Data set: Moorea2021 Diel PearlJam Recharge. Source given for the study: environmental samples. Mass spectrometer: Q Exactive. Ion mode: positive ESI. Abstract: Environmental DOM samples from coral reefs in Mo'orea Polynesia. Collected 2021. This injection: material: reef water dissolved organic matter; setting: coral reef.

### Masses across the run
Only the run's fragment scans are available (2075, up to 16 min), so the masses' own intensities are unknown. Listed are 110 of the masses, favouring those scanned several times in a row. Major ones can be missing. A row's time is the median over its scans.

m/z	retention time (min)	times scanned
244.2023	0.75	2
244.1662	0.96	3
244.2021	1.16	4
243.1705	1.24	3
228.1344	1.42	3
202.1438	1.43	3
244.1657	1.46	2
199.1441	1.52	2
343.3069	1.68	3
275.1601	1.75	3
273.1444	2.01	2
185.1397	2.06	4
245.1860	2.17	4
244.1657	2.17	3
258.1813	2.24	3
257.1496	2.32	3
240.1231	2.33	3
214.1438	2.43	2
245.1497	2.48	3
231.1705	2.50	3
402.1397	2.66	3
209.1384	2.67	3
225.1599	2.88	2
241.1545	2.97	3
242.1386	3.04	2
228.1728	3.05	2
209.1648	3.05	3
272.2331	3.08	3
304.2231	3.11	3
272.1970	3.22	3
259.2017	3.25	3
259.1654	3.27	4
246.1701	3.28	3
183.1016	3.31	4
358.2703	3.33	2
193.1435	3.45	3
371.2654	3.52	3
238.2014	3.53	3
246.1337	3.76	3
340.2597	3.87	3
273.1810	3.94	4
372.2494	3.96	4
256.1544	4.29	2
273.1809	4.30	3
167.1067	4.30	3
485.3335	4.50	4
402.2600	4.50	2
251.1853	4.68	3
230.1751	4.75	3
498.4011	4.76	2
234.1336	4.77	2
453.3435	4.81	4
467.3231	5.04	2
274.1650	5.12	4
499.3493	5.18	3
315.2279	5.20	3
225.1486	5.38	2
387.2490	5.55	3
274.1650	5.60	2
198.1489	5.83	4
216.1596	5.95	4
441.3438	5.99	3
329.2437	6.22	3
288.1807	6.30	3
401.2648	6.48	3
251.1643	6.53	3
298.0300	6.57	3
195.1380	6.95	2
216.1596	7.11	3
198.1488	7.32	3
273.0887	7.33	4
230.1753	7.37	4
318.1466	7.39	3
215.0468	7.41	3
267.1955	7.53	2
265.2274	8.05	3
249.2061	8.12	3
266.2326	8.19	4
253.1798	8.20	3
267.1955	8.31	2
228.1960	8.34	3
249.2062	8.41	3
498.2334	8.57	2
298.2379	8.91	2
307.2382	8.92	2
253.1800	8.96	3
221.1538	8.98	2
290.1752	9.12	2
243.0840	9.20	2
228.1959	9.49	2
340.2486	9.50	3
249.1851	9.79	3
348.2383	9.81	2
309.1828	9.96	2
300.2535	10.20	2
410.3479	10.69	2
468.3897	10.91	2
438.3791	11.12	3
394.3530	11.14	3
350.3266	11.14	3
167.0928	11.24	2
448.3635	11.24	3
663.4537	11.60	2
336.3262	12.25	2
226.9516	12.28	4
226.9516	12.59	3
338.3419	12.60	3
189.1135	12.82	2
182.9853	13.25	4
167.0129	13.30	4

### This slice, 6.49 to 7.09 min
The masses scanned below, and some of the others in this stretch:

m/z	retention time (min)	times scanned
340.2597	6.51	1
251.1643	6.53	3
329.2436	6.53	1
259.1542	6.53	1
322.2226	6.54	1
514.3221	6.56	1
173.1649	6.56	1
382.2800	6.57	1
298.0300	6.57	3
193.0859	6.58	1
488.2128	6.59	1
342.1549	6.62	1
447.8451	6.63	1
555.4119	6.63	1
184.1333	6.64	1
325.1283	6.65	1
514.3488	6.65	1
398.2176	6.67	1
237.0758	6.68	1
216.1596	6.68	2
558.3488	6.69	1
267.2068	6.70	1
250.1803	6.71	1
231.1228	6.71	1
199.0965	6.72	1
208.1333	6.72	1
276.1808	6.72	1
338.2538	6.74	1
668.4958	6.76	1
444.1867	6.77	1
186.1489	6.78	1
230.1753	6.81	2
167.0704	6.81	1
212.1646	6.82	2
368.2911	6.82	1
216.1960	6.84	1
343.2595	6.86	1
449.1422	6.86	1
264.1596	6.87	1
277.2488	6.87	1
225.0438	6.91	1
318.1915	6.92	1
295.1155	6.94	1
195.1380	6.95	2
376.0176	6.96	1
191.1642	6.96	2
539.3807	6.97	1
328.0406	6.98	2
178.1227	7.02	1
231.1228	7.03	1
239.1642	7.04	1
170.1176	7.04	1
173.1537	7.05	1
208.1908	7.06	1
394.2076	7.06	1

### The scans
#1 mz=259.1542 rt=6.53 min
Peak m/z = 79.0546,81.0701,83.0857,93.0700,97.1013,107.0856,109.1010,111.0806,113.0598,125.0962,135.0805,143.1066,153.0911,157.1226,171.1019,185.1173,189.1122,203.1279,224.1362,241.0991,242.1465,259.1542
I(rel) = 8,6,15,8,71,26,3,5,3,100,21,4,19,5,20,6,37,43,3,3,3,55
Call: Level 3: related to the [M+H]+ ion of Diethyl 2-methyl-3-oxosuccinate, CCOC(=O)C(=O)C(C)C(=O)OCC, with +C4H8 (+56.0626 Da). So [M+H]+ of C13H22O5. Treat the relationship as a lead only.
Peak formulas, by exact mass: 259.1542 C13H23O5+ (precursor); 203.1279 C10H19O4+; 185.1173 C10H17O3+; 157.1226 C9H17O2+; 153.0911 C9H13O2+; 135.0805 C9H11O+; 125.0962 C8H13O+; 107.0856 C8H11+; 97.1013 C7H13+; 93.0700 C7H9+; 83.0857 C6H11+; 81.0701 C6H9+; 79.0546 C6H7+

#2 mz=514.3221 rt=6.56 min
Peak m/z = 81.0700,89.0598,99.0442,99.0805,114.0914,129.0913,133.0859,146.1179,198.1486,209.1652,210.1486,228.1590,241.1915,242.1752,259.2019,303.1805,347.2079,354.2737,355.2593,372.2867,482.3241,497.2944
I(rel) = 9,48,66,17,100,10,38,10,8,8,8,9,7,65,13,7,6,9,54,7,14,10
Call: Ion formula C23H48NO11+; adduct and structure open. Confidence 0.97.
Peak formulas, by exact mass: 497.2944 C23H45O11+; 242.1752 C13H24NO3+; 228.1590 C12H22NO3+; 210.1486 C12H20NO2+; 198.1486 C11H20NO2+; 133.0859 C6H13O3+; 129.0913 C7H13O2+; 99.0805 C6H11O+; 99.0442 C5H7O2+; 89.0598 C4H9O2+; 81.0700 C6H9+

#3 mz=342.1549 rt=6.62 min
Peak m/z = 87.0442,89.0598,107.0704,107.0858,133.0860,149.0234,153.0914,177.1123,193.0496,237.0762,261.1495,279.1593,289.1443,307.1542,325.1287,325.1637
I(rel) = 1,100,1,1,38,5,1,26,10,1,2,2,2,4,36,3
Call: Likely formula C16H20O7 ([M+NH4]+, ion C16H24NO7+). Confidence 0.97. Likely class: Benzene and substituted derivatives.
Peak formulas, by exact mass: 325.1287 C16H21O7+; 193.0496 C10H9O4+; 177.1123 C8H17O4+; 149.0234 C8H5O3+; 133.0860 C6H13O3+; 89.0598 C4H9O2+
Chance of each structure for C16H20O7 [M+NH4]+: 25% O=C1OCCOCCOCCOCCOC(=O)c2cccc1c2; 24% O=C1OCCOCCOCCOCCOC(=O)c2ccccc21; 51% something else

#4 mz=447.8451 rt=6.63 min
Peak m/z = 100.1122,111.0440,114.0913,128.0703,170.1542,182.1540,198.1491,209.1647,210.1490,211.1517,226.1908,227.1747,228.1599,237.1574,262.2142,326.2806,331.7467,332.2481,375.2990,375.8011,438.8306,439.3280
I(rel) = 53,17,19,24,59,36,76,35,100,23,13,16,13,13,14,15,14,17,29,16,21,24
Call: Small ions: 170.1542 C10H20NO+, 128.0703 C6H10NO2+, 114.0913 C6H12NO+, 111.0440 C6H7O2+, 100.1122 C6H14N+. No formula scored well. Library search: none.

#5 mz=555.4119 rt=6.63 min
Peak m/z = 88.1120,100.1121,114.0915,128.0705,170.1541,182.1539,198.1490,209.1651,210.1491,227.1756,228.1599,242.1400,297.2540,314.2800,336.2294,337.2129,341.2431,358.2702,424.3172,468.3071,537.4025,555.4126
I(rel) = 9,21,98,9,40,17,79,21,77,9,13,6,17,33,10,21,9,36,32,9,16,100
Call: Likely formula C29H54N4O6 ([M+H]+, ion C29H55N4O6+). Confidence 0.99. Likely class: Fatty Acyls.
Peak formulas, by exact mass: 555.4126 C29H55N4O6+ (precursor); 537.4025 C29H53N4O5+; 468.3071 C24H42N3O6+; 424.3172 C23H42N3O4+; 358.2702 C18H36N3O4+; 341.2431 C18H33N2O4+; 337.2129 C18H29N2O4+; 336.2294 C18H30N3O3+; 314.2800 C17H36N3O2+; 297.2540 C17H33N2O2+; 228.1599 C12H22NO3+; 227.1756 C12H23N2O2+; 210.1491 C12H20NO2+; 209.1651 C12H21N2O+; 198.1490 C11H20NO2+; 182.1539 C11H20NO+; 170.1541 C10H20NO+; 128.0705 C6H10NO2+; 114.0915 C6H12NO+; 100.1121 C6H14N+; 88.1120 C5H14N+

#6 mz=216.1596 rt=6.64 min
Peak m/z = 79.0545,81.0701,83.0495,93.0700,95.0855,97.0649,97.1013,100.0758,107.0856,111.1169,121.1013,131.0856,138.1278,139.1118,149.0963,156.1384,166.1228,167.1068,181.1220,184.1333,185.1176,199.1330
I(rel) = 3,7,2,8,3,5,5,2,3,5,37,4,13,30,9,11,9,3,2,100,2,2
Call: Likely formula C11H21NO3 ([M+H]+, ion C11H22NO3+). Confidence 1.00. Likely class: Fatty Acyls.
Peak formulas, by exact mass: 184.1333 C10H18NO2+; 166.1228 C10H16NO+; 156.1384 C9H18NO+; 149.0963 C10H13O+; 139.1118 C9H15O+; 138.1278 C9H16N+; 121.1013 C9H13+; 111.1169 C8H15+; 97.1013 C7H13+; 97.0649 C6H9O+; 93.0700 C7H9+; 81.0701 C6H9+

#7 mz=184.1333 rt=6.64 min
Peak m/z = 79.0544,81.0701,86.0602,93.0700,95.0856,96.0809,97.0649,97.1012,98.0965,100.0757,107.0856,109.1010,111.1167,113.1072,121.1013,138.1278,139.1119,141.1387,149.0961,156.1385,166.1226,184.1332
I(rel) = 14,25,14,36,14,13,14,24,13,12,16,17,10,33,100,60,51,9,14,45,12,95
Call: Ion formula C10H18NO2+; adduct and structure open. Confidence 1.00.
Peak formulas, by exact mass: 184.1332 C10H18NO2+ (precursor); 166.1226 C10H16NO+; 156.1385 C9H18NO+; 149.0961 C10H13O+; 139.1119 C9H15O+; 138.1278 C9H16N+; 121.1013 C9H13+; 111.1167 C8H15+; 109.1010 C8H13+; 107.0856 C8H11+; 100.0757 C5H10NO+; 98.0965 C6H12N+; 97.1012 C7H13+; 97.0649 C6H9O+; 96.0809 C6H10N+; 95.0856 C7H11+; 93.0700 C7H9+; 86.0602 C4H8NO+; 81.0701 C6H9+; 79.0544 C6H7+

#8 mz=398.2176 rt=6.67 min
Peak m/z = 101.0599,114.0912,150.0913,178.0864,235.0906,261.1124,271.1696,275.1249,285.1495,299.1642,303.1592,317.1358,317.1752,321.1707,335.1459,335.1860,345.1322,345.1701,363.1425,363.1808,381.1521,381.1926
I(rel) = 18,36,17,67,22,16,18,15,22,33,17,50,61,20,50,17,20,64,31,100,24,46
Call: Ion formula C20H32NO7+; adduct and structure open. Confidence 1.00.
Peak formulas, by exact mass: 363.1808 C20H27O6+; 345.1701 C20H25O5+; 335.1860 C19H27O5+; 321.1707 C18H25O5+; 317.1752 C19H25O4+; 303.1592 C18H23O4+; 299.1642 C19H23O3+; 285.1495 C18H21O3+; 271.1696 C18H23O2+; 178.0864 C10H12NO2+; 150.0913 C9H12NO+; 101.0599 C5H9O2+

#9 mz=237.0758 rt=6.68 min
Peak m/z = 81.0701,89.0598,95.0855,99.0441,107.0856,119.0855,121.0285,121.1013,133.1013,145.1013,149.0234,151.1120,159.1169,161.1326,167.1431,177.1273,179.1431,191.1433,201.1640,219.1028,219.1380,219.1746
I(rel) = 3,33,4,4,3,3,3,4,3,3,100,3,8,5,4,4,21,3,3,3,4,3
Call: Ion formula C12H13O5+; adduct and structure open. Confidence 1.00.
Peak formulas, by exact mass: 149.0234 C8H5O3+; 89.0598 C4H9O2+

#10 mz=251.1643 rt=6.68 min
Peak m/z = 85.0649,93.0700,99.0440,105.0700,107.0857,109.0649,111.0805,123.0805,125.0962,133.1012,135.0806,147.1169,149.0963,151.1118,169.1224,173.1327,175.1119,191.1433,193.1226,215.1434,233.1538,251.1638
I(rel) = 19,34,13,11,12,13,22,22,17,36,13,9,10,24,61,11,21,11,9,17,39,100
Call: Ion formula C15H23O3+; adduct and structure open. Confidence 1.00.
Peak formulas, by exact mass: 251.1638 C15H23O3+ (precursor); 233.1538 C15H21O2+; 215.1434 C15H19O+; 193.1226 C12H17O2+; 191.1433 C13H19O+; 175.1119 C12H15O+; 173.1327 C13H17+; 169.1224 C10H17O2+; 151.1118 C10H15O+; 149.0963 C10H13O+; 147.1169 C11H15+; 135.0806 C9H11O+; 133.1012 C10H13+; 125.0962 C8H13O+; 123.0805 C8H11O+; 111.0805 C7H11O+; 109.0649 C7H9O+; 107.0857 C8H11+; 105.0700 C8H9+; 99.0440 C5H7O2+; 93.0700 C7H9+; 85.0649 C5H9O+

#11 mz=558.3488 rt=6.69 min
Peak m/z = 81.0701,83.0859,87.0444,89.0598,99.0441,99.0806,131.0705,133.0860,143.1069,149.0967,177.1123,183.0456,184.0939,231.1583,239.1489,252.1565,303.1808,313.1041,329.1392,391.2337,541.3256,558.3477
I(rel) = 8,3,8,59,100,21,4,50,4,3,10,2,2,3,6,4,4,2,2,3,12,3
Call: Likely formula C25H48O12 ([M+NH4]+, ion C25H52NO12+). Confidence 0.98.
Peak formulas, by exact mass: 558.3477 C25H52NO12+ (precursor); 303.1808 C15H27O6+; 239.1489 C10H23O6+; 177.1123 C8H17O4+; 133.0860 C6H13O3+; 131.0705 C6H11O3+; 99.0806 C6H11O+; 99.0441 C5H7O2+; 89.0598 C4H9O2+; 87.0444 C4H7O2+; 81.0701 C6H9+

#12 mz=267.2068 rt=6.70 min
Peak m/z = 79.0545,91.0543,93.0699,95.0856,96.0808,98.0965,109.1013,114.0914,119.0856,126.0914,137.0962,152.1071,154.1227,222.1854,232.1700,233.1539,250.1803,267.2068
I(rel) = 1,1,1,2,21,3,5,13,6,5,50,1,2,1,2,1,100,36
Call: Ion formula C15H27N2O2+; adduct and structure open. Confidence 0.99.
Peak formulas, by exact mass: 267.2068 C15H27N2O2+ (precursor); 250.1803 C15H24NO2+; 137.0962 C9H13O+; 126.0914 C7H12NO+; 119.0856 C9H11+; 114.0914 C6H12NO+; 109.1013 C8H13+; 96.0808 C6H10N+

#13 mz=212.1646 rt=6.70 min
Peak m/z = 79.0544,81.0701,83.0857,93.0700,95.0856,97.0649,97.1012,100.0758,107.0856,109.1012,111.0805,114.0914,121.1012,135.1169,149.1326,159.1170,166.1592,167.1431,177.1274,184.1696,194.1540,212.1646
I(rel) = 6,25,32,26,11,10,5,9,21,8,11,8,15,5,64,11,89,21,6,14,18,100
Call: Ion formula C12H22NO2+; adduct and structure open. Confidence 1.00.
Peak formulas, by exact mass: 212.1646 C12H22NO2+ (precursor); 194.1540 C12H20NO+; 184.1696 C11H22NO+; 177.1274 C12H17O+; 167.1431 C11H19O+; 166.1592 C11H20N+; 159.1170 C12H15+; 149.1326 C11H17+; 135.1169 C10H15+; 121.1012 C9H13+; 114.0914 C6H12NO+; 111.0805 C7H11O+; 109.1012 C8H13+; 107.0856 C8H11+; 100.0758 C5H10NO+; 97.1012 C7H13+; 97.0649 C6H9O+; 95.0856 C7H11+; 93.0700 C7H9+; 83.0857 C6H11+; 81.0701 C6H9+; 79.0544 C6H7+

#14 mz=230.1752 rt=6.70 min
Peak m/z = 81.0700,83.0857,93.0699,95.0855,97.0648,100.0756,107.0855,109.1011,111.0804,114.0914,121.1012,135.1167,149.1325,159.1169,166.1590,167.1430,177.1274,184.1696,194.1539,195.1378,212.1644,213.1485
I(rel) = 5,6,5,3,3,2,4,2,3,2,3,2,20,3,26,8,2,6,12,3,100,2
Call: Likely formula C12H23NO3 ([M+H]+, ion C12H24NO3+). Confidence 0.98. Likely class: Fatty Acyls.
Peak formulas, by exact mass: 212.1644 C12H22NO2+; 194.1539 C12H20NO+; 184.1696 C11H22NO+; 167.1430 C11H19O+; 166.1590 C11H20N+; 149.1325 C11H17+; 107.0855 C8H11+; 93.0699 C7H9+; 83.0857 C6H11+; 81.0700 C6H9+
Chance of each structure for C12H23NO3 [M+H]+: 21% 12-amino-12-oxododecanoic acid, NC(=O)CCCCCCCCCCC(=O)O (in silico); 79% something else

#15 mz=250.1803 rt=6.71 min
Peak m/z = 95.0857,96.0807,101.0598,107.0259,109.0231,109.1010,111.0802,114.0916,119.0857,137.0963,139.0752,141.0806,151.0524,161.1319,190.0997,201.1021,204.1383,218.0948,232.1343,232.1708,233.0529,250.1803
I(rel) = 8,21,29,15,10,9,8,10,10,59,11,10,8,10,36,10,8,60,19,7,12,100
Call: Ion formula C15H24NO2+; adduct and structure open. Confidence 0.96.
Peak formulas, by exact mass: 250.1803 C15H24NO2+ (precursor); 232.1708 C15H22NO+; 204.1383 C13H18NO+; 190.0997 C12H14O2+•; 161.1319 C12H17+; 139.0752 C8H11O2+; 137.0963 C9H13O+; 119.0857 C9H11+; 114.0916 C6H12NO+; 111.0802 C7H11O+; 109.1010 C8H13+; 101.0598 C5H9O2+; 96.0807 C6H10N+; 95.0857 C7H11+

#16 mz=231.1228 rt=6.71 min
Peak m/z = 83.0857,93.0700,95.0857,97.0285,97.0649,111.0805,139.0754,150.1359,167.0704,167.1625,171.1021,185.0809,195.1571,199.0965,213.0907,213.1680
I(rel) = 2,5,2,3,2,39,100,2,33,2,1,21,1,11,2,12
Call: Likely formula C11H18O5 ([M+H]+, ion C11H19O5+). Confidence 0.96.
Peak formulas, by exact mass: 199.0965 C10H15O4+; 185.0809 C9H13O4+; 167.0704 C9H11O3+; 139.0754 C8H11O2+; 111.0805 C7H11O+; 93.0700 C7H9+
Chance of each structure for C11H18O5 [M+H]+: 18% dimethyl 4-oxononanedioate, COC(=O)CCCCC(=O)CCC(=O)OC; 82% something else

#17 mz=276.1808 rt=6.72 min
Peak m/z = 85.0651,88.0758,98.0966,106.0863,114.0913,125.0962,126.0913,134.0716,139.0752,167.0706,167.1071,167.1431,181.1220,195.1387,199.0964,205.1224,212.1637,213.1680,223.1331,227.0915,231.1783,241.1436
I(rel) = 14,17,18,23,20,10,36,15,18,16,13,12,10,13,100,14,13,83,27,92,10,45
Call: Best ion formula, uncertain: C13H26NO5+. Confidence 0.84.
Peak formulas, by exact mass: 241.1436 C13H21O4+; 223.1331 C13H19O3+; 212.1637 C12H22NO2+; 205.1224 C13H17O2+; 199.0964 C10H15O4+; 195.1387 C12H19O2+; 181.1220 C11H17O2+; 167.1431 C11H19O+; 167.1071 C10H15O2+; 139.0752 C8H11O2+; 125.0962 C8H13O+; 85.0651 C5H9O+

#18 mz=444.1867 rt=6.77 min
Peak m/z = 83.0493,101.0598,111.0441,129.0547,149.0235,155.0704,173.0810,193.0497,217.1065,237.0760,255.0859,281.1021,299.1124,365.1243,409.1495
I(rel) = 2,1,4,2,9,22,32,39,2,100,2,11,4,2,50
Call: Likely formula C20H26O10 ([M+NH4]+, ion C20H30NO10+). Confidence 0.93.
Peak formulas, by exact mass: 409.1495 C20H25O9+; 299.1124 C14H19O7+; 281.1021 C14H17O6+; 237.0760 C12H13O5+; 193.0497 C10H9O4+; 173.0810 C8H13O4+; 155.0704 C8H11O3+; 149.0235 C8H5O3+; 111.0441 C6H7O2+

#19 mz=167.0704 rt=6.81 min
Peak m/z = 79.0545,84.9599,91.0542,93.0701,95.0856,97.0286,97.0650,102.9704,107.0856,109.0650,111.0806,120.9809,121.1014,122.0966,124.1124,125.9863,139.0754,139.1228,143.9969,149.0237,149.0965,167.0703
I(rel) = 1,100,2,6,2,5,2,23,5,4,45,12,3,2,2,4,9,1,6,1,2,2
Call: Ion formula C9H11O3+; adduct and structure open. Some main peaks are unassigned, so the spectrum may be mixed.

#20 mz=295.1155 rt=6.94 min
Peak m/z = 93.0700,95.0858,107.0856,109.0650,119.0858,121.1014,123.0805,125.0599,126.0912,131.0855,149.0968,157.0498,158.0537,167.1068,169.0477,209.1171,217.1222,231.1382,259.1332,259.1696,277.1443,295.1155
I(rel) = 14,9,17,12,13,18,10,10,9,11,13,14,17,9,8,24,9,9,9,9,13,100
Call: Best ion formula, uncertain: C13H20NaO6+. Confidence 0.72.
Peak formulas, by exact mass: 295.1155 C13H20NaO6+ (precursor); 209.1171 C12H17O3+; 169.0477 C6H10NaO4+; 167.1068 C10H15O2+; 157.0498 C7H9O4+; 149.0968 C10H13O+; 131.0855 C10H11+; 125.0599 C7H9O2+; 123.0805 C8H11O+; 121.1014 C9H13+; 119.0858 C9H11+; 109.0650 C7H9O+; 107.0856 C8H11+; 95.0858 C7H11+; 93.0700 C7H9+

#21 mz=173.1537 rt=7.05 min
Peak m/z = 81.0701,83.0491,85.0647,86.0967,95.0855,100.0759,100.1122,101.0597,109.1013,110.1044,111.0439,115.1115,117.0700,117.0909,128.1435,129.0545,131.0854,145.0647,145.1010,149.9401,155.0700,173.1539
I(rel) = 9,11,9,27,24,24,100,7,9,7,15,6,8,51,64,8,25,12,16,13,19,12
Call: Losses from the precursor: C4H8 to 117.0909. Small ions: 128.1435 C8H18N+, 117.0909 C6H13O2+, 115.1115 C7H15O+, 101.0597 C5H9O2+, 100.1122 C6H14N+, 100.0759 C5H10NO+, 85.0647 C5H9O+. No formula scored well. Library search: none.

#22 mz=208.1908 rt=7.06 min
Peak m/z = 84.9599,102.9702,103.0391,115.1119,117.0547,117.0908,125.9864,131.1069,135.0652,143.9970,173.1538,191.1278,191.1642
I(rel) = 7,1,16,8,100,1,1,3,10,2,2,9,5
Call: Likely formula C10H22O3 ([M+NH4]+, ion C10H26NO3+). Some main peaks are unassigned, so the spectrum may be mixed.

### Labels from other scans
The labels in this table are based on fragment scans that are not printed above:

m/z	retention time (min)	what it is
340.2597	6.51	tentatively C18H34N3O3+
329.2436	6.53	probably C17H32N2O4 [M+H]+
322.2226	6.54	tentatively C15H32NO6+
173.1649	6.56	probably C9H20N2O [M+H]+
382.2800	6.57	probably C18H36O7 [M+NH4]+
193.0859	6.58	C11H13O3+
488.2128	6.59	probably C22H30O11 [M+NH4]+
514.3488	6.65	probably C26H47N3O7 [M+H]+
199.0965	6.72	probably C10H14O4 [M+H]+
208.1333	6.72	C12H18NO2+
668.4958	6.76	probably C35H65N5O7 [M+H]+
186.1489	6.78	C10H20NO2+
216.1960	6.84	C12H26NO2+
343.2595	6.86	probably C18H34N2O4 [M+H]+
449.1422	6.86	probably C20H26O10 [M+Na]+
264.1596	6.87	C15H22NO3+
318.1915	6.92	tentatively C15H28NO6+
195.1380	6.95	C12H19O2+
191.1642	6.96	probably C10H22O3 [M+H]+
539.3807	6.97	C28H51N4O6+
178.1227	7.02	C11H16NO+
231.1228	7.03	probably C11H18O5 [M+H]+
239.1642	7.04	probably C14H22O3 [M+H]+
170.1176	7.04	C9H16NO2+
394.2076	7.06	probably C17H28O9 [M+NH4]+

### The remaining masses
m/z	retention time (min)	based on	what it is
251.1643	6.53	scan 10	C15H23O3+
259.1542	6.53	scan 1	probably C13H22O5 [M+H]+
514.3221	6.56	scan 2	C23H48NO11+
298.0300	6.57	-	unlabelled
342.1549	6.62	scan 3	probably C16H20O7 [M+NH4]+
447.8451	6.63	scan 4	unlabelled
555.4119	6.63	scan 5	probably C29H54N4O6 [M+H]+
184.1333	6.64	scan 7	C10H18NO2+
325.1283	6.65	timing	probably [M+H]+ of the molecule that gives 342.1549 (C16H20O7)
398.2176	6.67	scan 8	C20H32NO7+
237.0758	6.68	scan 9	C12H13O5+
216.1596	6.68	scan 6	probably C11H21NO3 [M+H]+
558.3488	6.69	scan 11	probably C25H48O12 [M+NH4]+
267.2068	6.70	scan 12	C15H27N2O2+
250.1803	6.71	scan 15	C15H24NO2+
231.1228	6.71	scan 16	probably C11H18O5 [M+H]+
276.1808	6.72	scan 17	tentatively C13H26NO5+
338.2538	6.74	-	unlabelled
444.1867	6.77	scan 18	probably C20H26O10 [M+NH4]+
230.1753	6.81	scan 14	probably C12H23NO3 [M+H]+
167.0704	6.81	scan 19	probably C9H11O3+ (the spectrum may be mixed)
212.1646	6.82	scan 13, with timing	probably [M+H-H2O]+ of the molecule that gives 230.1753 (C12H23NO3)
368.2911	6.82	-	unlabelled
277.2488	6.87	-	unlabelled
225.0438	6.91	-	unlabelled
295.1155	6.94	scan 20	tentatively C13H20NaO6+
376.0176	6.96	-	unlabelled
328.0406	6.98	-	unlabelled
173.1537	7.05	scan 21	unlabelled
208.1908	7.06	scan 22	probably C10H22O3 [M+NH4]+ (the spectrum may be mixed)

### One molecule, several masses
- At 6.62 min, 2 masses probably come from one molecule, C16H20O7: 342.1549 [M+NH4]+ and 325.1283 [M+H]+.
- At 6.81 min, 2 masses probably come from one molecule, C12H23NO3: 230.1753 [M+H]+ and 212.1646 [M+H-H2O]+.